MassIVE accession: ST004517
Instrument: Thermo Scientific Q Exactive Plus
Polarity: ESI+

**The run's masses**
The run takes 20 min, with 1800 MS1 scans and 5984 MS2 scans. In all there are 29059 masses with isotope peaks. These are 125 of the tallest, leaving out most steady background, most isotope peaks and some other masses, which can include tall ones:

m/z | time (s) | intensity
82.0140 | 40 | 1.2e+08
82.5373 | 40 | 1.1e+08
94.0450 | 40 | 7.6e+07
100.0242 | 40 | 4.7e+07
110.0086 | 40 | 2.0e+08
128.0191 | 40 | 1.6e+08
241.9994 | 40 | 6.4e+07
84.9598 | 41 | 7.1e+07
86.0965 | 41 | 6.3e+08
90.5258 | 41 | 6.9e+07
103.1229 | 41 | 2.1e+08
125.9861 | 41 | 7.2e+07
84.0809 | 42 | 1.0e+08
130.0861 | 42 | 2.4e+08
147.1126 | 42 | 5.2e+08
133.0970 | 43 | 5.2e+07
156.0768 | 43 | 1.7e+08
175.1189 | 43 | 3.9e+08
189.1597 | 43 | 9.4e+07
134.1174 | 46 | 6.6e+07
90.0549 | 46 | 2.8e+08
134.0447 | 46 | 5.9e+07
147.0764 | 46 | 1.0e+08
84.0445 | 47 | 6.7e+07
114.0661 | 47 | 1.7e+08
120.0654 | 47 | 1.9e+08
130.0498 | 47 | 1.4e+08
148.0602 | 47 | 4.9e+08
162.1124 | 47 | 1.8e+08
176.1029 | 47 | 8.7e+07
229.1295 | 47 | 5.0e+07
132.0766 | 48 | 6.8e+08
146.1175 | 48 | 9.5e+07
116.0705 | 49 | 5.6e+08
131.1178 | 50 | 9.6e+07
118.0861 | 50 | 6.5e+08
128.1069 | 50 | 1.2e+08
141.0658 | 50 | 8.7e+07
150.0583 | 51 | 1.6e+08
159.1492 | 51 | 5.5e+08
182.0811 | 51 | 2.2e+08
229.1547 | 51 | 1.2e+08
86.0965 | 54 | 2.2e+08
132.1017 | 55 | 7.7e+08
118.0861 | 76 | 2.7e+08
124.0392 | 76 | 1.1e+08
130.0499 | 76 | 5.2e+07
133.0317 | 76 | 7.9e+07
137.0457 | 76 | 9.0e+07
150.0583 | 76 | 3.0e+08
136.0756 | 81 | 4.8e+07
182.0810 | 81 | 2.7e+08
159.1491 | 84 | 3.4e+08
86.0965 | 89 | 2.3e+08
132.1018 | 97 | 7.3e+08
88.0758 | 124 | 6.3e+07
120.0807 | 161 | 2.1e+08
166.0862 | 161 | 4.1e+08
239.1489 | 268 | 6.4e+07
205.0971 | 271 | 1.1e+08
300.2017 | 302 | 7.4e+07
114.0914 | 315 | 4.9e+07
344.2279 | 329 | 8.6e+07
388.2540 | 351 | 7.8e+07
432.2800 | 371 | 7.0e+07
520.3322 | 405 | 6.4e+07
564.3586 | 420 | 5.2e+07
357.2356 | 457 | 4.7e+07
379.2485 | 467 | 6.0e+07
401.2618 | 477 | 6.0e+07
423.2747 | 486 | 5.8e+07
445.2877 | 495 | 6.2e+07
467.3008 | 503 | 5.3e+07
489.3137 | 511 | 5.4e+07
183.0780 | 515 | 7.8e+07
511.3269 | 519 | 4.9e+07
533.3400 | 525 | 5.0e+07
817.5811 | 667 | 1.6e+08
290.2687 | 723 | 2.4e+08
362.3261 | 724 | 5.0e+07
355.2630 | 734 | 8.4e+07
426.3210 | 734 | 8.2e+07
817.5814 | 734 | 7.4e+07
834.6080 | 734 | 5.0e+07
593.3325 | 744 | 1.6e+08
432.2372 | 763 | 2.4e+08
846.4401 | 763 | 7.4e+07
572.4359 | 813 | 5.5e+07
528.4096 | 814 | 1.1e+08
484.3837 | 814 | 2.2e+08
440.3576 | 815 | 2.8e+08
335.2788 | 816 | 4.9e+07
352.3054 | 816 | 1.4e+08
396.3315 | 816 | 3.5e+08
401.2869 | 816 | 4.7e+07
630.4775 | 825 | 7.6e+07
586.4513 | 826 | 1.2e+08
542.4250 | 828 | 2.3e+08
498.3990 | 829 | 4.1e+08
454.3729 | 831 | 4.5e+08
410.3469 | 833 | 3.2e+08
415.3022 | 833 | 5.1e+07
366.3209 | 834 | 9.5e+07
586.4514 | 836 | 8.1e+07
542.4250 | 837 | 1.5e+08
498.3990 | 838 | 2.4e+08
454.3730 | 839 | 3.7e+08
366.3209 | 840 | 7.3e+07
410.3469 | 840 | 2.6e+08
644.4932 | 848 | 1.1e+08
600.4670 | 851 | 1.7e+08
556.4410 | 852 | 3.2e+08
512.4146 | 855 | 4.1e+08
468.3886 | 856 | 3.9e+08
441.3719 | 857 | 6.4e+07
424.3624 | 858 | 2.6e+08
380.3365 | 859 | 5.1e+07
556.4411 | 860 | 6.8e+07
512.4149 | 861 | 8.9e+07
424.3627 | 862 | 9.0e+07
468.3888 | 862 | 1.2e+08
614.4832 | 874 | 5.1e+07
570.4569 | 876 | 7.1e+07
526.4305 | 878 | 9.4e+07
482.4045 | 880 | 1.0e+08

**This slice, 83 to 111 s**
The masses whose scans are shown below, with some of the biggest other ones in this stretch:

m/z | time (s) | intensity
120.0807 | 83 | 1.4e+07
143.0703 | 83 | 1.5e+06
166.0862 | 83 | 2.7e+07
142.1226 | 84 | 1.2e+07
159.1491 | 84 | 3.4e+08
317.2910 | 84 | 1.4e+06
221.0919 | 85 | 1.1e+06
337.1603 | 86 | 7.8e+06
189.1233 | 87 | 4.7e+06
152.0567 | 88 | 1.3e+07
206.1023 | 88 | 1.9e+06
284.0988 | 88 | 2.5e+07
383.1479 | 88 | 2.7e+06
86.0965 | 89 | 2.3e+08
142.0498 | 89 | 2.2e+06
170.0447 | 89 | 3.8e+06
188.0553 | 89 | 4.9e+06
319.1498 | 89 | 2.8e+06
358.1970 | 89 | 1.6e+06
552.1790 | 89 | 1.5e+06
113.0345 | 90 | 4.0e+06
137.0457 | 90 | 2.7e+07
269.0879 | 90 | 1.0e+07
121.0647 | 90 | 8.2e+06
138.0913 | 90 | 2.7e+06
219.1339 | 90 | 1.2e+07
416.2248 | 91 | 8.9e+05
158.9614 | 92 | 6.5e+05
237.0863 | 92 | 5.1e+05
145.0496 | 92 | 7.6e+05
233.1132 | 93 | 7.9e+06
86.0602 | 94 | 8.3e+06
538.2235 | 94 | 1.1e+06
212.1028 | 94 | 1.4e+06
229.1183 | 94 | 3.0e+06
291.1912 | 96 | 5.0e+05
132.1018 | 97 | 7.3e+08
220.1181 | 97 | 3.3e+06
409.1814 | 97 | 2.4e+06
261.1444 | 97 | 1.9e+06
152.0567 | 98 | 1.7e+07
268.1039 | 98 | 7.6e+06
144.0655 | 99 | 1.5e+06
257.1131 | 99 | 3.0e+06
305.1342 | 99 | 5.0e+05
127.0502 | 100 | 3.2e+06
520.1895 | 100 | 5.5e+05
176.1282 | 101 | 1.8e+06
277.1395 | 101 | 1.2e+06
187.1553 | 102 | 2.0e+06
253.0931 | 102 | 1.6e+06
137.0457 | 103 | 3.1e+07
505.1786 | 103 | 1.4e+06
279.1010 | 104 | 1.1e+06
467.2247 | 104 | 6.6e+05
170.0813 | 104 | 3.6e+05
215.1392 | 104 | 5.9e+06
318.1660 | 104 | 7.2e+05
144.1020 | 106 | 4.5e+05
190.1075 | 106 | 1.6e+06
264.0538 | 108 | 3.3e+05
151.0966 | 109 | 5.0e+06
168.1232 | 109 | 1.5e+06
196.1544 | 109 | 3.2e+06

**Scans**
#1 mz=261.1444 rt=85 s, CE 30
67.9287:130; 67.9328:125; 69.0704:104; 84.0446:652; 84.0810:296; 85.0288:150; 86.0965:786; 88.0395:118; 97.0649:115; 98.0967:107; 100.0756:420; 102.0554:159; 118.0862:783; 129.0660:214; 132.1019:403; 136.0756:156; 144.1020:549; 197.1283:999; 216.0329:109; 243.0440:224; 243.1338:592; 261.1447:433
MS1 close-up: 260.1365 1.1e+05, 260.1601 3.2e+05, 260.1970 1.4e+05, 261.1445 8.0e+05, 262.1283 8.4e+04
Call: C11H21N2O5+; most likely C11H20N2O5 as [M+H]+. No structure assigned. (p = 0.99).
Assigned peaks:
  69.0704 C5H9+
  84.0446 C4H6NO+
  84.0810 C5H10N+
  85.0288 C4H5O2+
  86.0965 C5H12N+
  88.0395 C3H6NO2+
  97.0649 C6H9O+
  98.0967 C6H12N+
  100.0756 C5H10NO+
  102.0554 C4H8NO2+
  118.0862 C5H12NO2+
  129.0660 C5H9N2O2+
  132.1019 C6H14NO2+
  136.0756 C8H10NO+
  144.1020 C7H14NO2+
  197.1283 C10H17N2O2+ (CH2O2 + H2O lost)
  243.1338 C11H19N2O4+ (H2O lost)
  261.1447 C11H21N2O5+ (precursor)

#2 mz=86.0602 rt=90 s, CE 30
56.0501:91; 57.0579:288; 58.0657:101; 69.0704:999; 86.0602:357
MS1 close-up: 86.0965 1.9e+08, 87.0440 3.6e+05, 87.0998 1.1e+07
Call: C4H8NO+; most likely C4H7NO as [M+H]+. No structure assigned. The spectrum may be mixed.

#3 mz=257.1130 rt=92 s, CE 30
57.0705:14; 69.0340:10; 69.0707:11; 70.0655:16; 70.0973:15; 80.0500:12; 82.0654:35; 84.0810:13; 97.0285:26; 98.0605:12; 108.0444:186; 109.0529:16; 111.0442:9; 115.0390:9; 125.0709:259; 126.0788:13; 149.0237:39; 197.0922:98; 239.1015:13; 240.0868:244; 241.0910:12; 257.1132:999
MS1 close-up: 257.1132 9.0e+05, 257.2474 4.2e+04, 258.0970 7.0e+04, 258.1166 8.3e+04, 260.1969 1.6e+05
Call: Tentatively 1-(beta-Ribofuranosyl)-1,4-dihydronicotinamide, NC(=O)C1=CN(C2OC(CO)C(O)C2O)C=CC1 (C11H16N2O5, [M+H]+). (p = 0.57).
Possible structures for C11H16N2O5 [M+H]+ (probability):
  1-(beta-Ribofuranosyl)-1,4-dihydronicotinamide, NC(=O)C1=CN(C2OC(CO)C(O)C2O)C=CC1 (0.57)
  NC(=O)C1=CN(C2(O)COC(CO)C2O)C=CC1 (0.03)
  not listed (0.40)
Assigned peaks:
  57.0705 C4H9+
  69.0707 C5H9+
  70.0655 C4H8N+
  80.0500 C5H6N+
  82.0654 C5H8N+
  84.0810 C5H10N+
  97.0285 C5H5O2+
  98.0605 C5H8NO+
  108.0444 C6H6NO+
  125.0709 C6H9N2O+
  149.0237 C8H5O3+
  197.0922 C9H13N2O3+ (C2H4O2 lost)
  240.0868 C11H14NO5+ (NH3 lost)
  257.1132 C11H17N2O5+ (precursor)

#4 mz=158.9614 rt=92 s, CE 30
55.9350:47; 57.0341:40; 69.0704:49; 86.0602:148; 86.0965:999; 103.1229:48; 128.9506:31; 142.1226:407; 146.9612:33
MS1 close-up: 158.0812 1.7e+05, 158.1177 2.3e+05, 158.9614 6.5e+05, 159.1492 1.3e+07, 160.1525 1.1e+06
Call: Reads as salt cluster ion. This scan alone may not settle the call. (p = 0.78) The spectrum may be mixed.

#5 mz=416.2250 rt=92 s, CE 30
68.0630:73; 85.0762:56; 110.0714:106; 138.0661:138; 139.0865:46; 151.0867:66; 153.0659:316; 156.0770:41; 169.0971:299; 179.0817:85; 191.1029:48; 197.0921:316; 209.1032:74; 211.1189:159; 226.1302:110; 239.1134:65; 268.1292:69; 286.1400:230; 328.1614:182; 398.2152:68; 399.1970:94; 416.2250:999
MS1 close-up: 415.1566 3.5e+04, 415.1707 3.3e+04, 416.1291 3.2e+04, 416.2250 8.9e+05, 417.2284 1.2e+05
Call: Best ion formula, uncertain: C16H30N7O6+. (p = 0.53).
Assigned peaks:
  85.0762 C4H9N2+
  110.0714 C5H8N3+
  138.0661 C6H8N3O+
  139.0865 C7H11N2O+
  151.0867 C8H11N2O+
  153.0659 C7H9N2O2+
  156.0770 C6H10N3O2+
  169.0971 C8H13N2O2+
  179.0817 C9H11N2O2+
  191.1029 C7H15N2O4+
  197.0921 C9H13N2O3+
  209.1032 C9H13N4O2+
  211.1189 C9H15N4O2+
  226.1302 C9H16N5O2+
  239.1134 C10H15N4O3+
  268.1292 C12H18N3O4+
  328.1614 C13H22N5O5+ (C3H8N2O lost)
  398.2152 C16H28N7O5+ (H2O lost)
  399.1970 C16H27N6O6+ (NH3 lost)
  416.2250 C16H30N7O6+ (precursor)

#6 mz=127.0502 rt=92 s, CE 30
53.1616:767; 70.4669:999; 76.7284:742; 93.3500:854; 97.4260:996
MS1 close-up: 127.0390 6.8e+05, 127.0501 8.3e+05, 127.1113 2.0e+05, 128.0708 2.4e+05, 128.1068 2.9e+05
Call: Best ion formula, uncertain: C5H7N2O2+. This scan alone may not settle the call. Some main peaks are unassigned, so the spectrum may be mixed. The spectrum may be mixed.

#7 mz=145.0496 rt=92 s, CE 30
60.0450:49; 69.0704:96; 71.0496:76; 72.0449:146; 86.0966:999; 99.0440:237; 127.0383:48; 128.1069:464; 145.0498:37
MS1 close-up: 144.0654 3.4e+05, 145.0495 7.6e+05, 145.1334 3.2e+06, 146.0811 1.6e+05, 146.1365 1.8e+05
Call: Small ions: 99.0440 C5H7O2+, 72.0449 C3H6NO+, 71.0496 C4H7O+, 69.0704 C5H9+. No formula scored well. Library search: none. The spectrum may be mixed.

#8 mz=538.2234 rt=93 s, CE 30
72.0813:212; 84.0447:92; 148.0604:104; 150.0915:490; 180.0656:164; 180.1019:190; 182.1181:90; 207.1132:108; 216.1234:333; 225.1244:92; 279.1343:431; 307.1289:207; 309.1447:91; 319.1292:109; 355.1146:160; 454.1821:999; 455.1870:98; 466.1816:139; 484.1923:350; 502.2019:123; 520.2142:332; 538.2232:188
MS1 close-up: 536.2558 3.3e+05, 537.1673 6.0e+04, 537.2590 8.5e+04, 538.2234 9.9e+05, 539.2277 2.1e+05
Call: C21H36N3O13+; most likely C21H35N3O13 as [M+H]+. No structure assigned. (p = 0.75).
Possible structures for C21H35N3O13 [M+H]+ (probability):
  CC(C)C(NCC(=O)C(O)C(O)C(O)CO)C(=O)NC(CCC(=O)O)C(=O)NC(CCC(=O)O)C(=O)O (in silico) (0.17)
  not listed (0.83)
Assigned peaks:
  72.0813 C4H10N+
  84.0447 C4H6NO+
  148.0604 C5H10NO4+
  150.0915 C9H12NO+
  180.0656 C9H10NO3+
  180.1019 C10H14NO2+
  182.1181 C10H16NO2+
  207.1132 C11H15N2O2+
  216.1234 C10H18NO4+
  279.1343 C14H19N2O4+
  309.1447 C15H21N2O5+
  454.1821 C20H28N3O9+
  466.1816 C21H28N3O9+
  484.1923 C21H30N3O10+ (3 H2O lost)
  502.2019 C21H32N3O11+ (2 H2O lost)
  520.2142 C21H34N3O12+ (H2O lost)
  538.2232 C21H36N3O13+ (precursor)

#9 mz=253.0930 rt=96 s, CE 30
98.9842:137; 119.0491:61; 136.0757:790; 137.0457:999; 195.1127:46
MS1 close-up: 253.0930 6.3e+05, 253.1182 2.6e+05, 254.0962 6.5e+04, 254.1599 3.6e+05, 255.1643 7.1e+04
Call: [M+H]+ of C10H12N4O4; a weak lead is Deoxyinosine, O=c1[nH]cnc2c1ncn2C1CC(O)C(CO)O1 or something close to it. (p = 0.60).
Possible structures for C10H12N4O4 [M+H]+ (probability):
  Deoxyinosine, O=c1[nH]cnc2c1ncn2C1CC(O)C(CO)O1 (0.36)
  not listed (0.64)
Assigned peaks:
  119.0491 C8H7O+
  136.0757 C8H10NO+
  137.0457 C5H5N4O+

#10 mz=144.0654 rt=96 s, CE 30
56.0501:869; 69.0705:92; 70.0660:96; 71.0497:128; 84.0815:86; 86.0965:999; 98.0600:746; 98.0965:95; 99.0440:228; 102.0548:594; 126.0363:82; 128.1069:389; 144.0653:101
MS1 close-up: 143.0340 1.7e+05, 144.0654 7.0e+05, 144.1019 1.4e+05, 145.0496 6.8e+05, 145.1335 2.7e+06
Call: Composition C6H10NO3+; not identified further. (p = 0.99). Class: Carboxylic acids and derivatives.
Possible structures (probability):
  1-acetylazetidine-2-carboxylic acid, CC(=O)N1CCC1C(=O)O as [M+H]+ (0.14)
  N-acetyl-threonine, CC(=O)NC(C(=O)O)C(C)O as [M+H-H2O]+ (0.05)
  not listed (0.81)
Assigned peaks:
  56.0501 C3H6N+ (C3H4O3 lost)
  69.0705 C5H9+ (CHNO3 lost)
  70.0660 C4H8N+ (C2H2O3 lost)
  71.0497 C4H7O+ (C2H3NO2 lost)
  98.0600 C5H8NO+ (CH2O2 lost)
  99.0440 C5H7O2+ (CH3NO lost)
  102.0548 C4H8NO2+ (C2H2O lost)
  144.0653 C6H10NO3+ (precursor)

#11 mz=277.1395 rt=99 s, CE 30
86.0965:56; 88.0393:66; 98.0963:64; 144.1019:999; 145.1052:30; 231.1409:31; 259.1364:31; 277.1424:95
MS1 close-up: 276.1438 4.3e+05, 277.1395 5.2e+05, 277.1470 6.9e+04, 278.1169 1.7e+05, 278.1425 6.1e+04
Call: C11H21N2O6+; most likely C11H20N2O6 as [M+H]+. No structure assigned. (p = 0.73). Class: Carboxylic acids and derivatives.
Assigned peaks:
  86.0965 C5H12N+
  88.0393 C3H6NO2+
  98.0963 C6H12N+
  144.1019 C7H14NO2+
  277.1424 C11H21N2O6+ (precursor)

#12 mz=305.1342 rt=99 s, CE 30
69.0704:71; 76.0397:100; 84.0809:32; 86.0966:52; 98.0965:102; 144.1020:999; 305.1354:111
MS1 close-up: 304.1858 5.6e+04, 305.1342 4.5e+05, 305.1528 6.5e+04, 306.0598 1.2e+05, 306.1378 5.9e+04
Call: Best ion formula, uncertain: C12H21N2O7+. (p = 0.71). Class: Carboxylic acids and derivatives.
Assigned peaks:
  69.0704 C5H9+
  76.0397 C2H6NO2+
  86.0966 C5H12N+
  98.0965 C6H12N+
  144.1020 C7H14NO2+
  305.1354 C12H21N2O7+ (precursor)

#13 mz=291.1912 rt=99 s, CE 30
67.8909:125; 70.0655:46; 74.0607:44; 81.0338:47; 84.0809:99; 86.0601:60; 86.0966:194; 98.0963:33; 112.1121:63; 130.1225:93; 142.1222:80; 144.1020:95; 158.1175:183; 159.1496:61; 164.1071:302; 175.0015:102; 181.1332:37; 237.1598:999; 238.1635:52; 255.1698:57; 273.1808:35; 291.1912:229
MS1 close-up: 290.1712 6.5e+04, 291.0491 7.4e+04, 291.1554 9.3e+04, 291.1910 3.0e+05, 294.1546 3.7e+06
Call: Best ion formula, uncertain: C13H27N2O5+. (p = 0.51).
Possible structures for C13H26N2O5 [M+H]+ (probability):
  CCC(=O)NCCCCCNCC(=O)C(O)C(O)CO (in silico) (0.13)
  not listed (0.87)
Assigned peaks:
  70.0655 C4H8N+
  74.0607 C3H8NO+
  81.0338 C5H5O+
  84.0809 C5H10N+
  86.0601 C4H8NO+
  86.0966 C5H12N+
  112.1121 C7H14N+
  130.1225 C7H16NO+
  142.1222 C8H16NO+
  144.1020 C7H14NO2+
  158.1175 C8H16NO2+
  159.1496 C8H19N2O+
  164.1071 C10H14NO+
  237.1598 C13H21N2O2+ (3 H2O lost)
  255.1698 C13H23N2O3+ (2 H2O lost)
  291.1912 C13H27N2O5+ (precursor)

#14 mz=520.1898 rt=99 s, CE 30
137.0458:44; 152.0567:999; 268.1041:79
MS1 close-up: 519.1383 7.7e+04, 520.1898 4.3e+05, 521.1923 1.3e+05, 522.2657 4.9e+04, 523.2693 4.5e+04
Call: No formula scored well. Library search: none.

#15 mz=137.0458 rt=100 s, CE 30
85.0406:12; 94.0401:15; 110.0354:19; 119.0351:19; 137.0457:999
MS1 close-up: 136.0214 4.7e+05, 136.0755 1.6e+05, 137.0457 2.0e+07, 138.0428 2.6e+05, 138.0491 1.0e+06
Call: Composition C5H5N4O+; not identified further. May be an in-source fragment. (p = 1.00).
Assigned peaks:
  94.0401 C4H4N3+ (HNCO lost)
  110.0354 C4H4N3O+ (HCN lost)
  119.0351 C5H3N4+ (H2O lost)
  137.0457 C5H5N4O+ (precursor)

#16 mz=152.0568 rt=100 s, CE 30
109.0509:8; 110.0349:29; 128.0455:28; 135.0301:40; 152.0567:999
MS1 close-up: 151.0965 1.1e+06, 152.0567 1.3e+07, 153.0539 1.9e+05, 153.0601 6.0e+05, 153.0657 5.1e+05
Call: Composition C5H6N5O+; not identified further. (p = 1.00).
Assigned peaks:
  109.0509 C4H5N4+ (HNCO lost)
  110.0349 C4H4N3O+ (CH2N2 lost)
  135.0301 C5H3N4O+ (NH3 lost)
  152.0567 C5H6N5O+ (precursor)

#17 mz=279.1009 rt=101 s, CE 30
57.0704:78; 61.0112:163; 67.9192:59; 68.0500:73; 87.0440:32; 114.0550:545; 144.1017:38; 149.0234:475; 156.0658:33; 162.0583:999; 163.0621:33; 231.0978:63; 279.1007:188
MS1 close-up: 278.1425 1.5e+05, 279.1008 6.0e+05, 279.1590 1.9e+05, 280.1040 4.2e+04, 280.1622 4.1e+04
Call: C10H19N2O5S+; most likely C10H18N2O5S as [M+H]+. No structure assigned. (p = 0.98).
Assigned peaks:
  57.0704 C4H9+
  61.0112 C2H5S+
  68.0500 C4H6N+
  114.0550 C5H8NO2+
  149.0234 C8H5O3+
  162.0583 C6H12NO2S+
  231.0978 C9H15N2O5+ (CH4S lost)
  279.1007 C10H19N2O5S+ (precursor)

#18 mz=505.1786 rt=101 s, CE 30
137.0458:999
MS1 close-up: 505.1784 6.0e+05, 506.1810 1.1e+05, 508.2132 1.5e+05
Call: Comes out with scan 9, and the two masses fit one molecule, C10H12N4O4, as [M+H]+ there and [2M+H]+ here. So this ion is probably C20H25N8O8+.
Assigned peaks:
  137.0458 C5H5N4O+

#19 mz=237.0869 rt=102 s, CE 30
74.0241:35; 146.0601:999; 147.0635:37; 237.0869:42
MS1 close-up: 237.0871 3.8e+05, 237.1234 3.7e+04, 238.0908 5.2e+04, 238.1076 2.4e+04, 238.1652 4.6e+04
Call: Composition C11H13N2O4+; not identified further. (p = 0.99).
Possible structures for C11H12N2O4 [M+H]+ (probability):
  3-(3-hydroxy-2-oxo-2,3-dihydro-1H-indol-3-yl)-alanine, NC(CC1(O)C(=O)Nc2ccccc21)C(=O)O (0.34)
  O=C(O)C(Cc1c[nH]c2ccc(O)cc12)NO (0.06)
  Formylkynurenine, NC(CC(=O)c1ccccc1NC=O)C(=O)O (0.04)
  not listed (0.56)
Assigned peaks:
  146.0601 C9H8NO+ (C2H5NO3 lost)
  237.0869 C11H13N2O4+ (precursor)

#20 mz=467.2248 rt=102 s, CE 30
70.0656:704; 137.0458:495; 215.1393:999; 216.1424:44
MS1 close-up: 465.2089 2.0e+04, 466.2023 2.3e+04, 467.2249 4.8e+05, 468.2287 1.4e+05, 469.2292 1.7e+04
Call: Small ions: 137.0458 C5H5N4O+, 70.0656 C4H8N+. Commonly read as 70.0656 (proline immonium), though other structures fit. Ranked ion formulas (unconfirmed): C20H31N6O7+, score 0.19. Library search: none.

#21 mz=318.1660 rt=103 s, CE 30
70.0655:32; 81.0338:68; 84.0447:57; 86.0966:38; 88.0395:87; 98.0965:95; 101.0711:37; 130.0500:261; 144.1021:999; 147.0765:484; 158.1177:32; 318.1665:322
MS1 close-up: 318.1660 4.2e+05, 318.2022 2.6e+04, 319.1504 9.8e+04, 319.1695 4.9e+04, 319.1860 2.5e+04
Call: C13H24N3O6+; most likely C13H23N3O6 as [M+H]+. No structure assigned. (p = 0.99). Class: Carboxylic acids and derivatives.
Possible structures for C13H23N3O6 [M+H]+ (probability):
  CC(C)CC(NCC(=O)O)C(=O)NC(CCC(N)=O)C(=O)O (in silico) (0.11)
  not listed (0.89)
Assigned peaks:
  81.0338 C5H5O+
  84.0447 C4H6NO+
  88.0395 C3H6NO2+
  98.0965 C6H12N+
  130.0500 C5H8NO3+
  144.1021 C7H14NO2+
  147.0765 C5H11N2O3+
  318.1665 C13H24N3O6+ (precursor)

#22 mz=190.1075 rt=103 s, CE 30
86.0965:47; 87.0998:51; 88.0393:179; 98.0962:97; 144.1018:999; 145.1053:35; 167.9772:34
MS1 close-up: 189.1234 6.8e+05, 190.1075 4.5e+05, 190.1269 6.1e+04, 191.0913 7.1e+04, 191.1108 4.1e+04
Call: Composition C8H16NO4+; not identified further. (p = 1.00).
Assigned peaks:
  86.0965 C5H12N+
  88.0393 C3H6NO2+
  98.0962 C6H12N+ (C2H4O4 lost)
  144.1018 C7H14NO2+ (CH2O2 lost)

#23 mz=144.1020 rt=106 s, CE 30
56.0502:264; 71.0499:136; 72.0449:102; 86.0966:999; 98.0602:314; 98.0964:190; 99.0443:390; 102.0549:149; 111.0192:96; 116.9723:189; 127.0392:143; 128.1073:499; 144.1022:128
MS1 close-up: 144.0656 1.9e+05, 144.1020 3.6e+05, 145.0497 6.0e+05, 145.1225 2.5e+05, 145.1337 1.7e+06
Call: Appears at about the same time as scan 21, whose fragments include this mass, so it may be a piece formed before the scan. Going by this scan only: Composition C7H14NO2+; not identified further. (p = 1.00).
Assigned peaks:
  56.0502 C3H6N+ (C4H8O2 lost)
  71.0499 C4H7O+ (C3H7NO lost)
  72.0449 C3H6NO+ (C4H8O lost)
  86.0966 C5H12N+ (C2H2O2 lost)
  98.0602 C5H8NO+ (C2H6O lost)
  98.0964 C6H12N+ (CH2O2 lost)
  99.0443 C5H7O2+ (C2H7N lost)
  102.0549 C4H8NO2+ (C3H6 lost)
  144.1022 C7H14NO2+ (precursor)

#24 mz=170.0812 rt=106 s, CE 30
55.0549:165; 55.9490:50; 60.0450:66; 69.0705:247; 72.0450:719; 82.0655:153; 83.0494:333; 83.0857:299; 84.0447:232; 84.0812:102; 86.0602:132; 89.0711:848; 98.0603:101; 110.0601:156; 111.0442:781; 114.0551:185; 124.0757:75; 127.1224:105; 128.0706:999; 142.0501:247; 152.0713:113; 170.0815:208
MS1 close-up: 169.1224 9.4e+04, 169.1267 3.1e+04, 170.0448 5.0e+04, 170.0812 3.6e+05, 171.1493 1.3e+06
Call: Composition C8H12NO3+; not identified further. (p = 0.98).
Assigned peaks:
  55.0549 C4H7+
  60.0450 C2H6NO+
  69.0705 C5H9+
  72.0450 C3H6NO+ (C5H6O2 lost)
  82.0655 C5H8N+ (C3H4O3 lost)
  83.0494 C5H7O+ (C3H5NO2 lost)
  83.0857 C6H11+ (C2HNO3 lost)
  84.0447 C4H6NO+ (C4H6O2 lost)
  84.0812 C5H10N+ (C3H2O3 lost)
  86.0602 C4H8NO+ (C4H4O2 lost)
  98.0603 C5H8NO+ (C3H4O2 lost)
  110.0601 C6H8NO+ (C2H4O2 lost)
  111.0442 C6H7O2+ (C2H5NO lost)
  114.0551 C5H8NO2+ (C3H4O lost)
  124.0757 C7H10NO+ (CH2O2 lost)
  128.0706 C6H10NO2+ (C2H2O lost)
  142.0501 C6H8NO3+ (C2H4 lost)
  152.0713 C8H10NO2+ (H2O lost)
  170.0815 C8H12NO3+ (precursor)

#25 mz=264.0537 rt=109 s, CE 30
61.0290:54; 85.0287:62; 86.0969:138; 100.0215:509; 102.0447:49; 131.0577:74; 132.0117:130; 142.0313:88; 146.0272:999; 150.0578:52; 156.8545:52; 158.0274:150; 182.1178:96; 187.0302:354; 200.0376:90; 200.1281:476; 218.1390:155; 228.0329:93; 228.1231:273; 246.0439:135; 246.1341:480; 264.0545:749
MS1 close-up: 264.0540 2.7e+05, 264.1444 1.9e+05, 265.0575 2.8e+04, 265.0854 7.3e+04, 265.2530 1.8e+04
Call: Mass differences fit H2O to 246.0439, C5H8O4 to 132.0117. Small ions: 86.0969 C5H12N+, 85.0287 C4H5O2+, 61.0290 C2H5O2+. No formula scored well. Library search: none.

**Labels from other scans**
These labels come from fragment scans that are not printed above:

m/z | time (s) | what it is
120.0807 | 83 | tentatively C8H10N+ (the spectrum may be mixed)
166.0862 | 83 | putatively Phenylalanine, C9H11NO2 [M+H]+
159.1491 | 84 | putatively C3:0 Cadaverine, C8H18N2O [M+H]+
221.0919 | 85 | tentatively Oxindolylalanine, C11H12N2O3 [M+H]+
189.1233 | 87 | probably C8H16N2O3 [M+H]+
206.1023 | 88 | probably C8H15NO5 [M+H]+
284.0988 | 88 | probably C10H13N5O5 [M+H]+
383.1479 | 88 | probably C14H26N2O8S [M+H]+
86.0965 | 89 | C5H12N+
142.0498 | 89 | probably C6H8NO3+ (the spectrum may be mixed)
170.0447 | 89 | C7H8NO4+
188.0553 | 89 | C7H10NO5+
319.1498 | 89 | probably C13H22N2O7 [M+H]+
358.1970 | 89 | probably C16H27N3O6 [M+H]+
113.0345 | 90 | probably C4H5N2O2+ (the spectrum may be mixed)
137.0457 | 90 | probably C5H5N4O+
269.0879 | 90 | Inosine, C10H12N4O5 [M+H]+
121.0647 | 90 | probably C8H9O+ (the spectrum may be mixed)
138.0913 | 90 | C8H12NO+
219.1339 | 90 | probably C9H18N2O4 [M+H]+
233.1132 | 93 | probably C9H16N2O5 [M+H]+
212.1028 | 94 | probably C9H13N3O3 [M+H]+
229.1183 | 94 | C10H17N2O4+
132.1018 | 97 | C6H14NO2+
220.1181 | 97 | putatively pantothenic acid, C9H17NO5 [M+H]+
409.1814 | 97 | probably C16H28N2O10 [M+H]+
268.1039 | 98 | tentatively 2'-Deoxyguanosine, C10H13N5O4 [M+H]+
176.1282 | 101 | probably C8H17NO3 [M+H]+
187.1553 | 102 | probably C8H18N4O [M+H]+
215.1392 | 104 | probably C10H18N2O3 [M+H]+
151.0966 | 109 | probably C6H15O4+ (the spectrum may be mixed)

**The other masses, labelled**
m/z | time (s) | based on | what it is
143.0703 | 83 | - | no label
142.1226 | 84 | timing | probably [M+H-NH3]+ of the molecule that gives 159.1491 (putatively C3:0 Cadaverine)
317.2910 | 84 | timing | probably [2M+H]+ of the molecule that gives 159.1491 (putatively C3:0 Cadaverine)
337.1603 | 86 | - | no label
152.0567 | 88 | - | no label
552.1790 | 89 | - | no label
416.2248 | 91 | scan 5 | tentatively C16H30N7O6+
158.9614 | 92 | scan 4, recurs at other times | probably a salt cluster ion (perhaps background, or a peak's tail)
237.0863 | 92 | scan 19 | C11H13N2O4+
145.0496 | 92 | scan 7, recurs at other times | no label (perhaps background, or a peak's tail)
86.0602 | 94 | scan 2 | probably C4H7NO [M+H]+ (the spectrum may be mixed)
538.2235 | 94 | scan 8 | probably C21H35N3O13 [M+H]+
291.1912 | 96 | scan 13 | tentatively C13H27N2O5+
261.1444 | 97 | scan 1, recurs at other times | probably C11H20N2O5 [M+H]+ (perhaps background, or a peak's tail)
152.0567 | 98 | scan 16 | C5H6N5O+
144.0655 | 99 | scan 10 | C6H10NO3+
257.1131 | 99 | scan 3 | tentatively 1-(beta-Ribofuranosyl)-1,4-dihydronicotinamide, C11H16N2O5 [M+H]+
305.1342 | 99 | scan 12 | tentatively C12H21N2O7+
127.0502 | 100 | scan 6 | tentatively C5H7N2O2+ (the spectrum may be mixed)
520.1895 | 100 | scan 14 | no label
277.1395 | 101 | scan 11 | probably C11H20N2O6 [M+H]+
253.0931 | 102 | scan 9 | tentatively Deoxyinosine or an isomer, C10H12N4O4 [M+H]+
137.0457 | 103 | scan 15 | C5H5N4O+
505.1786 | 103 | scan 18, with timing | probably [2M+H]+ of the molecule that gives 253.0931 (tentatively Deoxyinosine or an isomer)
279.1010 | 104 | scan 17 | probably C10H18N2O5S [M+H]+
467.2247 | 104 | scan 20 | no label
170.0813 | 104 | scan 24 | C8H12NO3+
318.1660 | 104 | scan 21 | probably C13H23N3O6 [M+H]+
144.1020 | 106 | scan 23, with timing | C7H14NO2+, probably an in-source fragment of the molecule that gives 318.1660 (C13H23N3O6)
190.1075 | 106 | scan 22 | C8H16NO4+
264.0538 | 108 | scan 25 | no label
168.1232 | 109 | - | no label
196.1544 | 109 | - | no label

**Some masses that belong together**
- At 84 s, 3 masses probably come from one molecule, putatively C3:0 Cadaverine (C8H18N2O): 159.1491 [M+H]+, 317.2910 [2M+H]+ and 142.1226 [M+H-NH3]+.
- At 102 s, 2 masses probably come from one molecule, tentatively Deoxyinosine or an isomer (C10H12N4O4): 253.0931 [M+H]+ and 505.1786 [2M+H]+.
- At 104 s, 2 masses probably come from one molecule, C13H23N3O6: 318.1660 [M+H]+ and 144.1020 fragment.